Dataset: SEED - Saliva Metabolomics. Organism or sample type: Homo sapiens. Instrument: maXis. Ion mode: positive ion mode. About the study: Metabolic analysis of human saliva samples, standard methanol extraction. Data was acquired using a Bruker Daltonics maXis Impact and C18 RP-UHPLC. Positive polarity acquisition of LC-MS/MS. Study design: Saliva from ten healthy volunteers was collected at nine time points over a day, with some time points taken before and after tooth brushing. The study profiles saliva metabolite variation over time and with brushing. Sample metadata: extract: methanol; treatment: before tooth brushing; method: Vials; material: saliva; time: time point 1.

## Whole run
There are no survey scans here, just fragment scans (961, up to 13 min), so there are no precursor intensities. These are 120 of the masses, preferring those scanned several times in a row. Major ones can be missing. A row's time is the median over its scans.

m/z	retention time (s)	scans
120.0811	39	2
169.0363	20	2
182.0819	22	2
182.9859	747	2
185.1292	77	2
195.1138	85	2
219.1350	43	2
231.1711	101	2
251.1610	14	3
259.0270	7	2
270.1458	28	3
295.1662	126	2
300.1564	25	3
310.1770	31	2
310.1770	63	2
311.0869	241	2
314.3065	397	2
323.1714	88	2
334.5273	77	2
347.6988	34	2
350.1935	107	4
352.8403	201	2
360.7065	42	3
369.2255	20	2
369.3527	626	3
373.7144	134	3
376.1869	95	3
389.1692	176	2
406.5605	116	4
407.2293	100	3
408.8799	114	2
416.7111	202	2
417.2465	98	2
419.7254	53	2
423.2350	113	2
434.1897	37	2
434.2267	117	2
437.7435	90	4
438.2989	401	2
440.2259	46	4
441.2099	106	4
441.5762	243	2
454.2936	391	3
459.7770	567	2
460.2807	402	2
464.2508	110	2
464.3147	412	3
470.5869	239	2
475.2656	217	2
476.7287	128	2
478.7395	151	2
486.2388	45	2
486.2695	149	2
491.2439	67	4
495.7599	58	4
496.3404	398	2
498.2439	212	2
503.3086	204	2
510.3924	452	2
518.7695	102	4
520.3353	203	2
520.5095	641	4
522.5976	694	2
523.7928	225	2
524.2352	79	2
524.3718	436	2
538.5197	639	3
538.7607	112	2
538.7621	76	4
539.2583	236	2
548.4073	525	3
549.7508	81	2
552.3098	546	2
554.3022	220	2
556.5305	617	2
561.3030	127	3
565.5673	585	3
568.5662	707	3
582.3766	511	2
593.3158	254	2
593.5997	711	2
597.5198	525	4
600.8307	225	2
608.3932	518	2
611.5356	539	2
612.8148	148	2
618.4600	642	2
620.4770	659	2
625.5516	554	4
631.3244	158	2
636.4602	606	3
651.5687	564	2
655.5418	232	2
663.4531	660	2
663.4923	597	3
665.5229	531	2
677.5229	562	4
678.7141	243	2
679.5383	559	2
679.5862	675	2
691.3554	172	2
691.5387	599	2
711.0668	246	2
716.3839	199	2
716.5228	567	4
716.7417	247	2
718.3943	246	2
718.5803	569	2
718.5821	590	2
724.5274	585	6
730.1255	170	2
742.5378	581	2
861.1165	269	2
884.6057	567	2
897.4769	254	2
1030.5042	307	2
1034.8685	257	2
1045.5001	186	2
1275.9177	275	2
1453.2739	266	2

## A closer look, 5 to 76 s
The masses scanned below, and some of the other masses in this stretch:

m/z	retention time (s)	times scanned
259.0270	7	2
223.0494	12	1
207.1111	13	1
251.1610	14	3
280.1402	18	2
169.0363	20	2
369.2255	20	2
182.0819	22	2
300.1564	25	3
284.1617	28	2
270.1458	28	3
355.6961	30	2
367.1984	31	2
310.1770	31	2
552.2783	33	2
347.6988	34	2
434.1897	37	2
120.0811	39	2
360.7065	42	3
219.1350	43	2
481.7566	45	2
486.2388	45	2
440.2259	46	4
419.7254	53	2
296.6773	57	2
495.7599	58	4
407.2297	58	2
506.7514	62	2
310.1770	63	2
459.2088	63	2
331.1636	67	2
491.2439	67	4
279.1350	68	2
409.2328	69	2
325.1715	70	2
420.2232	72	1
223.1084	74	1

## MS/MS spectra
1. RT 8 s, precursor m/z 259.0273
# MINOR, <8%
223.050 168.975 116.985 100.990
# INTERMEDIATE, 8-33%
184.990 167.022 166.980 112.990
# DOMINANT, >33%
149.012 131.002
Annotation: Reads as metal adduct ion. Estimated probability 0.82.

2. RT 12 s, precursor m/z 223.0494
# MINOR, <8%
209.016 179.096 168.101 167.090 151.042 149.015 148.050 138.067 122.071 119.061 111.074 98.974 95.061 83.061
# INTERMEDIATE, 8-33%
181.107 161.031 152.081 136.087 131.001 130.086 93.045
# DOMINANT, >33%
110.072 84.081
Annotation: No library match. No confident formula. Low-mass fragments fit 95.061 C5H7N2+, 84.081 C5H10N+.

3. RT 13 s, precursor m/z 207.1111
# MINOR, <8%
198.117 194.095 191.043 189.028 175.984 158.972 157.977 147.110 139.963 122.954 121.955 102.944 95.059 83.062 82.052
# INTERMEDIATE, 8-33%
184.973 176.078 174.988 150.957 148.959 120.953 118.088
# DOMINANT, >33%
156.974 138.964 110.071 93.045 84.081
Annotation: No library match. No confident formula. Low-mass fragments fit 118.088 C5H12NO2+, 84.081 C5H10N+, 83.062 C4H7N2+.

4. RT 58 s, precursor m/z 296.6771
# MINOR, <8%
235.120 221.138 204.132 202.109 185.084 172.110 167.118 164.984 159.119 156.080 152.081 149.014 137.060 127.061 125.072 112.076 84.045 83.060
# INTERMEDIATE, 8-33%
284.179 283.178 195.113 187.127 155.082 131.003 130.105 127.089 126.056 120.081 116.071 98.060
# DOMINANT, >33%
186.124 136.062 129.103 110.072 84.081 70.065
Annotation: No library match. No confident formula. Low-mass fragments fit 84.081 C5H10N+, 84.045 C4H6NO+, 83.060 C4H7N2+, 70.065 C4H8N+.

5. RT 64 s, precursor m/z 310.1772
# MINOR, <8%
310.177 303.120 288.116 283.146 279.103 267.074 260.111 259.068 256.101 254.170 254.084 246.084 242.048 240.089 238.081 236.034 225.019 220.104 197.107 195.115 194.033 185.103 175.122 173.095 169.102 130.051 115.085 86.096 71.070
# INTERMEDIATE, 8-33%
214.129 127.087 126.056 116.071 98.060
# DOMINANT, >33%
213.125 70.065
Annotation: [M+H]+ of C15H23N3O4; a weak lead is Pro-Pro-Pro, O=C(O)C1CCCN1C(=O)C1CCCN1C(=O)C1CCCN1 or something close to it. Estimated probability 0.68. Likely class: Polypeptides.
Annotated peaks: 70.065: C4H8N+; 86.096: C5H12N+; 98.060: C5H8NO+; 116.071: C5H10NO2+ loss of C10H14N2O2; 126.056: C6H8NO2+ loss of C9H16N2O2; 127.087: C6H11N2O+ loss of C9H13NO3; 130.051: C5H8NO3+ loss of C10H16N2O; 169.102: C13H13+; 175.122: C11H15N2+ loss of C4H9NO4; 195.115: C10H15N2O2+ loss of C5H9NO2; 197.107: C13H13N2+; 213.125: C10H17N2O3+ loss of C5H7NO; 310.177: C15H24N3O4+ (precursor)

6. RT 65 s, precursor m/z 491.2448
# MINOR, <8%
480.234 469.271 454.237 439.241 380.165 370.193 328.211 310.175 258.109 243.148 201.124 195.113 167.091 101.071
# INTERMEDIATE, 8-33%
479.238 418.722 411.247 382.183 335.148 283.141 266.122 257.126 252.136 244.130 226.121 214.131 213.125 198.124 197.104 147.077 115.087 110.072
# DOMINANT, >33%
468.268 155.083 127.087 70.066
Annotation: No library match. No confident formula. Low-mass fragments fit 115.087 C5H11N2O+, 101.071 C4H9N2O+, 70.066 C4H8N+.

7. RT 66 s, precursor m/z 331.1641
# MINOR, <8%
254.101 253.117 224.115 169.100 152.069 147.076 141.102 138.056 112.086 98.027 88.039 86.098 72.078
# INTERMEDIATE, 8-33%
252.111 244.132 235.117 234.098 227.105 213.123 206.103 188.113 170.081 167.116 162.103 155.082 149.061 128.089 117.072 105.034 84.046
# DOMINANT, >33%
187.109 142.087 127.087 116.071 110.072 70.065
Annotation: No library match. No confident formula. Low-mass fragments fit 116.071 C5H10NO2+, 88.039 C3H6NO2+, 86.098 C5H12N+, 84.046 C4H6NO+, 70.065 C4H8N+.

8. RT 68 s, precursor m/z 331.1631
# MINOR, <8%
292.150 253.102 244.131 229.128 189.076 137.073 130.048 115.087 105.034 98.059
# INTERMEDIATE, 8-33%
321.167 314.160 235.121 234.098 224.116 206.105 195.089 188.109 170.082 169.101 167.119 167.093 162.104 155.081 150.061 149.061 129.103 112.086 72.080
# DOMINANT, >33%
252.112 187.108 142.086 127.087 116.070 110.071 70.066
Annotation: Ion formula probably C13H23N4O6+. The call may need more than this one scan. Estimated probability 0.62.
Annotated peaks: 70.066: C4H8N+; 72.080: C4H10N+; 105.034: C7H5O+; 110.071: C5H8N3+; 112.086: C5H10N3+; 115.087: C5H11N2O+; 127.087: C6H11N2O+; 129.103: C6H13N2O+; 137.073: C7H9N2O+ loss of C6H14N2O5; 149.061: C9H9O2+ loss of C4H14N4O4; 155.081: C7H11N2O2+ loss of C6H12N2O4; 167.119: C9H15N2O+ loss of C4H8N2O5; 170.082: C8H12NO3+ loss of C5H11N3O3; 187.108: C8H15N2O3+ loss of C5H8N2O3; 189.076: C8H13O5+ loss of C5H10N4O; 195.089: C8H11N4O2+ loss of C5H12O4; 206.105: C8H16NO5+ loss of C5H7N3O; 234.098: C9H16NO6+ loss of C4H7N3; 235.121: C11H15N4O2+; 244.131: C10H18N3O4+ loss of C3H5NO2; 292.150: C11H22N3O6+ loss of C2HN

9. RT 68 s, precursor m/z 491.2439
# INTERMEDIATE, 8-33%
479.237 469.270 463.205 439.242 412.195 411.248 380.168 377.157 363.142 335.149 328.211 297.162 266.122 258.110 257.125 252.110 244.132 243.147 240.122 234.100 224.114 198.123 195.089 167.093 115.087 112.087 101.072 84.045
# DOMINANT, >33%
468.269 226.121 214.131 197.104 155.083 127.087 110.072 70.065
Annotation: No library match. No confident formula. Low-mass fragments fit 115.087 C5H11N2O+, 101.072 C4H9N2O+, 84.045 C4H6NO+, 70.065 C4H8N+.

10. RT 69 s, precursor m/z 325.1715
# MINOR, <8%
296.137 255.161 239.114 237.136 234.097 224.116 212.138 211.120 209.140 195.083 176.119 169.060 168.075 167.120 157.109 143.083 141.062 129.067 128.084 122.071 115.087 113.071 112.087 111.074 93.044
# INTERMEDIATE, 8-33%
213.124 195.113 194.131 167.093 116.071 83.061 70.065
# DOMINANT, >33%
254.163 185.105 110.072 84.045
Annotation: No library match. No confident formula. Low-mass fragments fit 116.071 C5H10NO2+, 84.045 C4H6NO+, 83.061 C4H7N2+, 70.065 C4H8N+.

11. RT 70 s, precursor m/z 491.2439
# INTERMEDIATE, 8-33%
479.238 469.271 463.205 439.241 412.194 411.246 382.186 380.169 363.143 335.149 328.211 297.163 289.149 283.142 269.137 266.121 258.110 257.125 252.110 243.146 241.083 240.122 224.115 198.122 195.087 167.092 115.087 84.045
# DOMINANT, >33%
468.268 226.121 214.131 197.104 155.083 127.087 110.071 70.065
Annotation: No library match. No confident formula. Low-mass fragments fit 115.087 C5H11N2O+, 84.045 C4H6NO+, 70.065 C4H8N+.

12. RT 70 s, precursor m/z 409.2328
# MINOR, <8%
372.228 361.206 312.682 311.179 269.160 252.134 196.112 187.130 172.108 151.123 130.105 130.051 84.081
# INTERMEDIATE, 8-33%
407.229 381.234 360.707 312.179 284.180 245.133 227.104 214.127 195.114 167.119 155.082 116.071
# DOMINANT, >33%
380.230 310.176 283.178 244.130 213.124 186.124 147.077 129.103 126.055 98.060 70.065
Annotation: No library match. Tentative formulas, best first: C21H33N2O6+ 0.22. Low-mass fragments fit 130.051 C5H8NO3+, 116.071 C5H10NO2+, 84.081 C5H10N+, 70.065 C4H8N+.

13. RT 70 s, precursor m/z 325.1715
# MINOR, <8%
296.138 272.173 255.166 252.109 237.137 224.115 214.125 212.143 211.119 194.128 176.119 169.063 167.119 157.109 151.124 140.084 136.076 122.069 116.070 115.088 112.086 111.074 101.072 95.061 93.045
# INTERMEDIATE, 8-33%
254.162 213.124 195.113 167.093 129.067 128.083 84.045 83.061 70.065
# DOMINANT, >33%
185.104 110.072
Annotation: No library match. No confident formula. Low-mass fragments fit 84.045 C4H6NO+, 83.061 C4H7N2+, 70.065 C4H8N+.

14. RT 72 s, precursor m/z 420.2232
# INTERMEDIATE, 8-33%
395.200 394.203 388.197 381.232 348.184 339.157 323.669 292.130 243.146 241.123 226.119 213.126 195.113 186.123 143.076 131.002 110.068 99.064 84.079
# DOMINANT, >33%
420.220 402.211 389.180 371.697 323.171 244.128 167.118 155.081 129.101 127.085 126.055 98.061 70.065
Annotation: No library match. No confident formula. Mass differences fit CH5N to 389.180, CH4O to 388.197. Low-mass fragments fit 70.065 C4H8N+.

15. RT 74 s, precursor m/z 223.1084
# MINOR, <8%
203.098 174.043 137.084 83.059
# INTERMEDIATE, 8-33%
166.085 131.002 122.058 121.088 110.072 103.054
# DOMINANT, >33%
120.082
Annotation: [M+H]+ of C11H14N2O3; probably Glycyl-phenylalanine, NCC(=O)NC(Cc1ccccc1)C(=O)O or a near isomer. Estimated probability 0.71. Likely class: Carboxylic acids and derivatives.
Annotated peaks: 103.054: C8H7+ loss of C3H8N2O3; 120.082: C8H10N+ loss of C3H5NO3

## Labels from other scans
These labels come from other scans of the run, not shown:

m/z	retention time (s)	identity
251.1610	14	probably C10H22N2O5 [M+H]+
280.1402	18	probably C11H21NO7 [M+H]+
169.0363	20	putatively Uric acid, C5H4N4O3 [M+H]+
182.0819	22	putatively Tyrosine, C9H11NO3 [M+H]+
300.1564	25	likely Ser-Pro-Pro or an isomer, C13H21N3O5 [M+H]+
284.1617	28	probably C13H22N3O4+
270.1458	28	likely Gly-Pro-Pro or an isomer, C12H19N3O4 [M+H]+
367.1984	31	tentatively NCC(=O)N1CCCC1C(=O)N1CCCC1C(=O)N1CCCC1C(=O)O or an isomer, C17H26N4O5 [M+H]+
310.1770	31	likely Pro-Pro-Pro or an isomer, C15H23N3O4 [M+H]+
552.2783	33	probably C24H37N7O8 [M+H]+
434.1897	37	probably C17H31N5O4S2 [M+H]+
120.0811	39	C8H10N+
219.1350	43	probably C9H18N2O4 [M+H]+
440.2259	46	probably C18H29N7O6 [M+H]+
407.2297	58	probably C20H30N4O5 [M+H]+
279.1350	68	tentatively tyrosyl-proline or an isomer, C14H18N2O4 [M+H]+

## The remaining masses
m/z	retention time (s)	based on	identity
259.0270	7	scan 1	probably a metal adduct ion
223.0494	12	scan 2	unknown
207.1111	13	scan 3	unknown
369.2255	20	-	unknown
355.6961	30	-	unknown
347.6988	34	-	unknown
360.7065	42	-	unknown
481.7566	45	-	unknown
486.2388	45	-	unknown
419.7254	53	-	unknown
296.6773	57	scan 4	unknown
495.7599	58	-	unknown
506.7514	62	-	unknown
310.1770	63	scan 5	tentatively Pro-Pro-Pro or an isomer, C15H23N3O4 [M+H]+
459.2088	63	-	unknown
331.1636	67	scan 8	tentatively C13H23N4O6+
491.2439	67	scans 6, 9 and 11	unknown
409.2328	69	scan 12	unknown
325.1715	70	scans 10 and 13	unknown
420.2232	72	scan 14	unknown
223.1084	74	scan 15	likely Glycyl-phenylalanine or an isomer, C11H14N2O3 [M+H]+